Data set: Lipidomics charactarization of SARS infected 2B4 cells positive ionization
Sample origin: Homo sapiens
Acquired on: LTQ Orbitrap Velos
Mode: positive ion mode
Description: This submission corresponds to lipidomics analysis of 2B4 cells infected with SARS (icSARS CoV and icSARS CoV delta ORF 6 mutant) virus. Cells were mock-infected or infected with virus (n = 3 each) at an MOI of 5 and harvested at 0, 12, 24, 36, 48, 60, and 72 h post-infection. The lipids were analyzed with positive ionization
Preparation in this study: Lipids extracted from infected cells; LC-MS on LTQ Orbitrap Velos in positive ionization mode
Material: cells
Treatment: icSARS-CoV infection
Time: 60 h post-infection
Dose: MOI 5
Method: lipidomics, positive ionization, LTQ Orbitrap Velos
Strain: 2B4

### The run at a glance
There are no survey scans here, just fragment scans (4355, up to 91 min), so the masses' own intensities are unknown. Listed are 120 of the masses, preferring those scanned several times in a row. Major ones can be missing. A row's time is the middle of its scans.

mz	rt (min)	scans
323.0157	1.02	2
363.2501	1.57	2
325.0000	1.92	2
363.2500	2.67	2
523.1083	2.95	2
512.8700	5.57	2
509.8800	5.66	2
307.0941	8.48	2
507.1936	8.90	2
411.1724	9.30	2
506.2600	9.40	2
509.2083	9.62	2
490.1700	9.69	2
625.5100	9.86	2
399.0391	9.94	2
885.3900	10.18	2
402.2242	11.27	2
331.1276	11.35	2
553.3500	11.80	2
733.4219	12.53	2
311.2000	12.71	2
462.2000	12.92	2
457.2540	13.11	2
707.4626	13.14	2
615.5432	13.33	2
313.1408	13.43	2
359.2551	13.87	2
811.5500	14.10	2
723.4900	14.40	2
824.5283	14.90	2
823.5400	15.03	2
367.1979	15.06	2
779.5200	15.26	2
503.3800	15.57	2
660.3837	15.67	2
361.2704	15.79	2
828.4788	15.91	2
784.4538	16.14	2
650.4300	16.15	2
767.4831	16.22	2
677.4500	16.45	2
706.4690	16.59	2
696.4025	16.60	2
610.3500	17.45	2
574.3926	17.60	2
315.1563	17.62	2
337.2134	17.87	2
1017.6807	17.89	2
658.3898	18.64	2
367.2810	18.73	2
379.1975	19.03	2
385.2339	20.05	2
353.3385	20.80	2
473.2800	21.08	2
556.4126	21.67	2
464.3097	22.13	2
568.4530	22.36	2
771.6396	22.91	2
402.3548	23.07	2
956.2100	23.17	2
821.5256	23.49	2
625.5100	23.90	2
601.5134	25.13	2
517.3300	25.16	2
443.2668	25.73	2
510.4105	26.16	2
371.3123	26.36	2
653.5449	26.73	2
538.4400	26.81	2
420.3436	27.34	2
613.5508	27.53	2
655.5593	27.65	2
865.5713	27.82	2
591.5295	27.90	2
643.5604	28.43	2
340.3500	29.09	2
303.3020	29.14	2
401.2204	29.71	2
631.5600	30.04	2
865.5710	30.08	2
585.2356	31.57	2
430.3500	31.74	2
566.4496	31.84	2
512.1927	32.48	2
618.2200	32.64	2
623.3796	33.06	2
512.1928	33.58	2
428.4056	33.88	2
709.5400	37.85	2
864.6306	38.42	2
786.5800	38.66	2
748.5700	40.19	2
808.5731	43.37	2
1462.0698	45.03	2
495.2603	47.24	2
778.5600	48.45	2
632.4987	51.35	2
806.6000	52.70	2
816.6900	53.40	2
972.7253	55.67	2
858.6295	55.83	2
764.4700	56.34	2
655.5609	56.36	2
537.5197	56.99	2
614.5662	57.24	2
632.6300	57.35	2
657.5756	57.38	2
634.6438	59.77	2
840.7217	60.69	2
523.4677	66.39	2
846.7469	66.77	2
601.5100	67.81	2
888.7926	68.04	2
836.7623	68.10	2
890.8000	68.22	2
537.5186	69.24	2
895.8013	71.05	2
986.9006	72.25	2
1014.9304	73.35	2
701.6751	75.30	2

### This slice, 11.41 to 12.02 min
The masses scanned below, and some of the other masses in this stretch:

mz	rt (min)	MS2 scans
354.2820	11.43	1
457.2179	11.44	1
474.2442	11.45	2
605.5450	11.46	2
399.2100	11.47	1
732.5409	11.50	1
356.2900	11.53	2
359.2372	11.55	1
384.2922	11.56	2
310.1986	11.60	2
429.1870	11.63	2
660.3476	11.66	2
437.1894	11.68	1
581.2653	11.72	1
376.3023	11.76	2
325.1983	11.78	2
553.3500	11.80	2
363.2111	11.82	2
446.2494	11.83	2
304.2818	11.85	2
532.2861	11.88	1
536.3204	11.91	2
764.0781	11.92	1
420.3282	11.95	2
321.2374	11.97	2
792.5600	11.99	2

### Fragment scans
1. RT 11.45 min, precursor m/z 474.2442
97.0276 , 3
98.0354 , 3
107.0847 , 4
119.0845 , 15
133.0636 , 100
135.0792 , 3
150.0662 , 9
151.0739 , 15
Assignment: Ion formula probably C26H36NO7+. A better scan would help confirm this.
Fragment ions: 119.0845: C9H11+ | 133.0636: C9H9O+ | 151.0739: C9H11O2+

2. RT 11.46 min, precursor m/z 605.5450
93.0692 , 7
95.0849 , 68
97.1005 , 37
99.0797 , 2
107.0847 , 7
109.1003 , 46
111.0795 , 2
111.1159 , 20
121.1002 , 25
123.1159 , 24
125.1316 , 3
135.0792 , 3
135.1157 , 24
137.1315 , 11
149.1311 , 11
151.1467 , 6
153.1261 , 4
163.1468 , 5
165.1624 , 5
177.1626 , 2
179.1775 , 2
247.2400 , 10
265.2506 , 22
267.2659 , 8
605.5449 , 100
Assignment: Ion C39H73O4+, likely [M+H-H2O]+ of C39H74O5; structure open. Likely class: Glycerolipids.
Fragment ions: 93.0692: C7H9+ | 95.0849: C7H11+ | 97.1005: C7H13+ | 107.0847: C8H11+ | 109.1003: C8H13+ | 111.1159: C8H15+ | 121.1002: C9H13+ | 123.1159: C9H15+ | 125.1316: C9H17+ | 135.0792: C9H11O+ | 135.1157: C10H15+ | 137.1315: C10H17+ | 149.1311: C11H17+ | 151.1467: C11H19+ | 153.1261: C10H17O+ | 163.1468: C12H19+ | 165.1624: C12H21+ | 247.2400: C18H31+ | 265.2506: C18H33O+ | 267.2659: C18H35O+ | 605.5449: C39H73O4+ precursor

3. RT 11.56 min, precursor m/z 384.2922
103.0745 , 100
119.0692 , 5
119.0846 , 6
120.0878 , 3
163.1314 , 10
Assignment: Ion C18H42NO7+, likely [M+NH4]+ of C18H38O7; structure open. Likely class: Organooxygen compounds.
Fragment ions: 103.0745: C5H11O2+ | 119.0692: C5H11O3+ | 119.0846: C9H11+ | 163.1314: C8H19O3+
Ranked candidates for C18H38O7 [M+NH4]+: CCCCOCCOCCOCOCOCCOCCOCCCC (in silico) 0.19 | something else 0.81

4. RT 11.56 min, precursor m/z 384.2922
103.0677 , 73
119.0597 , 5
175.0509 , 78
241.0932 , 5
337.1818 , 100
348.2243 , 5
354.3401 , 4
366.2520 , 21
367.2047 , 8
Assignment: Ion formula C18H42NO7+; adduct and structure open. A better scan would help confirm this. Much of the strong signal is not assigned to this ion.

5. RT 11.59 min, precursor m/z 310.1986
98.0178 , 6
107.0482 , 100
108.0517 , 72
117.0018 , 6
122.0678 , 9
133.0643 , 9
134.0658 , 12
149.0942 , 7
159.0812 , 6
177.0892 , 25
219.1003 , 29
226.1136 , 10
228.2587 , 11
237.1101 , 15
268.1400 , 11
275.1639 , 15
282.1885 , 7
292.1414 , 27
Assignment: Ion C17H28NO4+, likely [M+NH4]+ of C17H24O4; structure open.

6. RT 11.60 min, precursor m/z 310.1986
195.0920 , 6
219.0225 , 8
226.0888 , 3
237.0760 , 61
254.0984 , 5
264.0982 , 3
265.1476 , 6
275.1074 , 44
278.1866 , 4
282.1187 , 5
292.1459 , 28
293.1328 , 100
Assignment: Ion formula C17H28NO4+; adduct and structure open. A better scan would help confirm this. Much of the strong signal is not assigned to this ion.

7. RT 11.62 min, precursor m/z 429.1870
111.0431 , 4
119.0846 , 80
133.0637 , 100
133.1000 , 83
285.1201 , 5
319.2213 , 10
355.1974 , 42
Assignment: Ion formula probably C24H29O7+.
Fragment ions: 119.0846: C9H11+ | 133.0637: C9H9O+ | 133.1000: C10H13+

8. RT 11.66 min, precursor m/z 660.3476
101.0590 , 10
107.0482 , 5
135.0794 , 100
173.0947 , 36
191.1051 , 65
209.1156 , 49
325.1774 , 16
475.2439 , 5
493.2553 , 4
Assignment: Likely CC(C)(c1ccc(OCC(O)CO)cc1)c1ccc(OCC(O)COc2ccc(C(C)(C)c3ccc(OCC4CO4)cc3)cc2)cc1 (C39H46O8, [M+NH4]+). Likely class: Benzene and substituted derivatives.
Fragment ions: 101.0590: C5H9O2+ | 107.0482: C7H7O+ | 135.0794: C9H11O+ | 173.0947: C12H13O+ | 191.1051: C12H15O2+ from *C(C)(C)c1ccc(OCC2CO2)cc1 | 209.1156: C12H17O3+ from *C(C)(C)c1ccc(OCC(O)CO)cc1 | 325.1774: C21H25O3+ | 475.2439: C30H35O5+ (C9H15NO3 lost)
Ranked candidates for C39H46O8 [M+NH4]+: CC(C)(c1ccc(OCC(O)CO)cc1)c1ccc(OCC(O)COc2ccc(C(C)(C)c3ccc(OCC4CO4)cc3)cc2)cc1 0.76 | something else 0.24

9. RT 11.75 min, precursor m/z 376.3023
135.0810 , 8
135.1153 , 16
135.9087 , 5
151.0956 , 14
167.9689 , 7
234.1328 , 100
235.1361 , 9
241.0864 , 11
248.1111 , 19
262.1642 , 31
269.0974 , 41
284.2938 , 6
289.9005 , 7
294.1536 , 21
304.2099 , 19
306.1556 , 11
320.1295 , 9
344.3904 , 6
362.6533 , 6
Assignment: Ion formula probably C20H42NO5+.
Fragment ions: 135.1153: C10H15+ | 151.0956: C6H15O4+ | 234.1328: C10H20NO5+ (C10H22 lost) | 284.2938: C18H38NO+ (C2H4O4 lost) | 304.2099: C15H30NO5+ (C5H12 lost)

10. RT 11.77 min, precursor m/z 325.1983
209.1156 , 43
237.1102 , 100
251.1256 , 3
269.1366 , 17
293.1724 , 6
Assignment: Ion formula probably C18H29O5+.
Fragment ions: 209.1156: C12H17O3+ (C6H12O2 lost) | 237.1102: C13H17O4+ (C5H12O lost) | 269.1366: C14H21O5+ (C4H8 lost) | 293.1724: C17H25O4+ (CH4O lost)

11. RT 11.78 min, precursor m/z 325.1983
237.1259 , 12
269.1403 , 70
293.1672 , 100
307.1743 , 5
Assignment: Ion formula probably C18H29O5+. A better scan would help confirm this. Much of the strong signal is not assigned to this ion.

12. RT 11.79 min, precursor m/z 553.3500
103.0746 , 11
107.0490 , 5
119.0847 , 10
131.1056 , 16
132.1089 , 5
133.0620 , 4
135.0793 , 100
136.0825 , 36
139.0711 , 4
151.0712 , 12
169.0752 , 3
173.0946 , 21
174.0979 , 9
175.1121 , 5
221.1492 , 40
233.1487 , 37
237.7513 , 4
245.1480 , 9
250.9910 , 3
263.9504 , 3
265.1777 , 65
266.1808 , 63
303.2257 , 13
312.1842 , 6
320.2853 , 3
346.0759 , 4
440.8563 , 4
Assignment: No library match. No confident formula. Fragments with one fitting formula: 135.0793 C9H11O+, 131.1056 C7H15O2+, 119.0847 C9H11+, 107.0490 C7H7O+, 103.0746 C5H11O2+.

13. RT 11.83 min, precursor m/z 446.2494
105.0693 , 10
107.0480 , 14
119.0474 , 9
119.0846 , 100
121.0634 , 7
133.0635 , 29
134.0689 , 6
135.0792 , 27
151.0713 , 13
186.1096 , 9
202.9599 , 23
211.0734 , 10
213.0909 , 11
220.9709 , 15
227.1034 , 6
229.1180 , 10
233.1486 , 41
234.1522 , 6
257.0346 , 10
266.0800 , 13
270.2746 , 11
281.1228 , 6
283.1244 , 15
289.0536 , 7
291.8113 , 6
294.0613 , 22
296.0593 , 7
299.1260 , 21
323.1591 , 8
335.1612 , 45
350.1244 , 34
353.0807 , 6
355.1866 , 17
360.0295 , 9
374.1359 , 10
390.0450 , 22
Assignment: Ion C25H36NO6+, likely [M+NH4]+ of C25H32O6; structure open. A better scan would help confirm this.
Fragment ions: 105.0693: C8H9+ | 107.0480: C7H7O+ | 119.0474: C8H7O+ | 119.0846: C9H11+ | 121.0634: C8H9O+ | 133.0635: C9H9O+ | 135.0792: C9H11O+ | 211.0734: C14H11O2+ | 299.1260: C18H19O4+ (C7H17NO2 lost) | 335.1612: C22H23O3+ | 355.1866: C22H27O4+ (C3H9NO2 lost)

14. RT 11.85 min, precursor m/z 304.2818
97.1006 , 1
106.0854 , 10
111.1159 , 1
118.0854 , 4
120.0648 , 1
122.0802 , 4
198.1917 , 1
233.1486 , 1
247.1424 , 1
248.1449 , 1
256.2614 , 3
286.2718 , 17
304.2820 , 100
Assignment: Tentatively N,N-bis(2-hydroxyethyl)tridecan-1-amine oxide, CCCCCCCCCCCCC[N+]([O-])(CCO)CCO or a related isomer (C17H37NO3, [M+H]+).
Fragment ions: 97.1006: C7H13+ | 106.0854: C4H12NO2+ (C13H26O lost) | 111.1159: C8H15+ | 118.0854: C5H12NO2+ (C12H26O lost) | 120.0648: C4H10NO3+ (C13H28 lost) | 122.0802: C4H12NO3+ (C13H26 lost) | 256.2614: C16H34NO+ (CH4O2 lost) | 286.2718: C17H36NO2+ (H2O lost) | 304.2820: C17H38NO3+ precursor

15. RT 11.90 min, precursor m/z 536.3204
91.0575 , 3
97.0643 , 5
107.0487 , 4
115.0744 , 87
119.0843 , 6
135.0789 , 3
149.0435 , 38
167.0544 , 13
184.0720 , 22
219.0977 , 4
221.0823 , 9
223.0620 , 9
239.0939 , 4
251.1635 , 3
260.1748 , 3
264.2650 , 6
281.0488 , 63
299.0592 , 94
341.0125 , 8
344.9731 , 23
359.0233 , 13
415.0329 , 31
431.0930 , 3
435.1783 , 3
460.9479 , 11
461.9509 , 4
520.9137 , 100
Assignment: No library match. No confident formula. Fragments with one fitting formula: 149.0435 C5H9O5+, 119.0843 C9H11+, 115.0744 C6H11O2+, 97.0643 C6H9O+.

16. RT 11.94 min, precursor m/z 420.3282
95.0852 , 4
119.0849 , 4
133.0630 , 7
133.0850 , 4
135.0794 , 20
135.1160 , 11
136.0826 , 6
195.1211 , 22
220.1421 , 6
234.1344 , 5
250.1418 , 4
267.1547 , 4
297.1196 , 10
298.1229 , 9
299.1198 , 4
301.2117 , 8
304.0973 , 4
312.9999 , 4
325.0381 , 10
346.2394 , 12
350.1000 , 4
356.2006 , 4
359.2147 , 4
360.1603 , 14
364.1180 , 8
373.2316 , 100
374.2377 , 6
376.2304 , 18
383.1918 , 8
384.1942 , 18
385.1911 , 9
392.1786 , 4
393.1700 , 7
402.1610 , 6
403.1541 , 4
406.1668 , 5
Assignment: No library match. No confident formula. Fragments with one fitting formula: 135.1160 C10H15+, 135.0794 C9H11O+.

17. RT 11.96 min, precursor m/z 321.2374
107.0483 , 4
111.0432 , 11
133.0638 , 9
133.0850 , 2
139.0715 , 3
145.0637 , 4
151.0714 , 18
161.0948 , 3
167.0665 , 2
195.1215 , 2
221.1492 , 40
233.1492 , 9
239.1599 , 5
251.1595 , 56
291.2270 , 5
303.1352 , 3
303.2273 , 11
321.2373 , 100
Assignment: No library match. Ranked ion formulas (unconfirmed): C18H34NaO3+, score 0.25. Neutral losses: H2O to 303.2273. Fragments with one fitting formula: 111.0432 C6H7O2+, 107.0483 C7H7O+.

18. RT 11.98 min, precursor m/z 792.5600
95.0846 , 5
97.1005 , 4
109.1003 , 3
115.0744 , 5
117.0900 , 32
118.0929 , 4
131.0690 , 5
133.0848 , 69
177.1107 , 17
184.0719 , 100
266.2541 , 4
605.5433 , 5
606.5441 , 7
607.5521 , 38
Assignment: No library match. No confident formula. Fragments with one fitting formula: 133.0848 C6H13O3+, 131.0690 C6H11O3+, 117.0900 C6H13O2+, 115.0744 C6H11O2+, 95.0846 C7H11+. Possible markers: 133.0848 (polyethylene glycol unit).

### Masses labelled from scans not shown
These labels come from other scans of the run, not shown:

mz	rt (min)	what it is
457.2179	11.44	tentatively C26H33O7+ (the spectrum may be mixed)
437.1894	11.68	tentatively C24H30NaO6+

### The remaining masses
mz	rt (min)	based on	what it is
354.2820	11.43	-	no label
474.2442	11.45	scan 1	tentatively C26H36NO7+
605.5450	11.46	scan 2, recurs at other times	probably C39H74O5 [M+H-H2O]+ (perhaps background, or a peak's tail)
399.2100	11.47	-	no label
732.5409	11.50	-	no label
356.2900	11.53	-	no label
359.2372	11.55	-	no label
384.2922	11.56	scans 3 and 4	probably C18H38O7 [M+NH4]+
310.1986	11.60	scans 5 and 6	probably C17H24O4 [M+NH4]+
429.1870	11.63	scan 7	tentatively C24H29O7+
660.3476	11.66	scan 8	likely CC(C)(c1ccc(OCC(O)CO)cc1)c1ccc(OCC(O)COc2ccc(C(C)(C)c3ccc(OCC4CO4)cc3)cc2)cc1, C39H46O8 [M+NH4]+, usually a lab contaminant
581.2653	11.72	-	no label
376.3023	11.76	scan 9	tentatively C20H42NO5+
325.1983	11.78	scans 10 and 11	tentatively C18H29O5+
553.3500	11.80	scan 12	no label
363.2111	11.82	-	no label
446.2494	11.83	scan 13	probably C25H32O6 [M+NH4]+
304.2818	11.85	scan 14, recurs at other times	tentatively N,N-bis(2-hydroxyethyl)tridecan-1-amine oxide or an isomer, C17H37NO3 [M+H]+, usually a lab contaminant (perhaps background, or a peak's tail)
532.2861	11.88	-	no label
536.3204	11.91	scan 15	no label
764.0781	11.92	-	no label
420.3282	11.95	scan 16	no label
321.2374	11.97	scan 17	no label
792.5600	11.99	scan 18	no label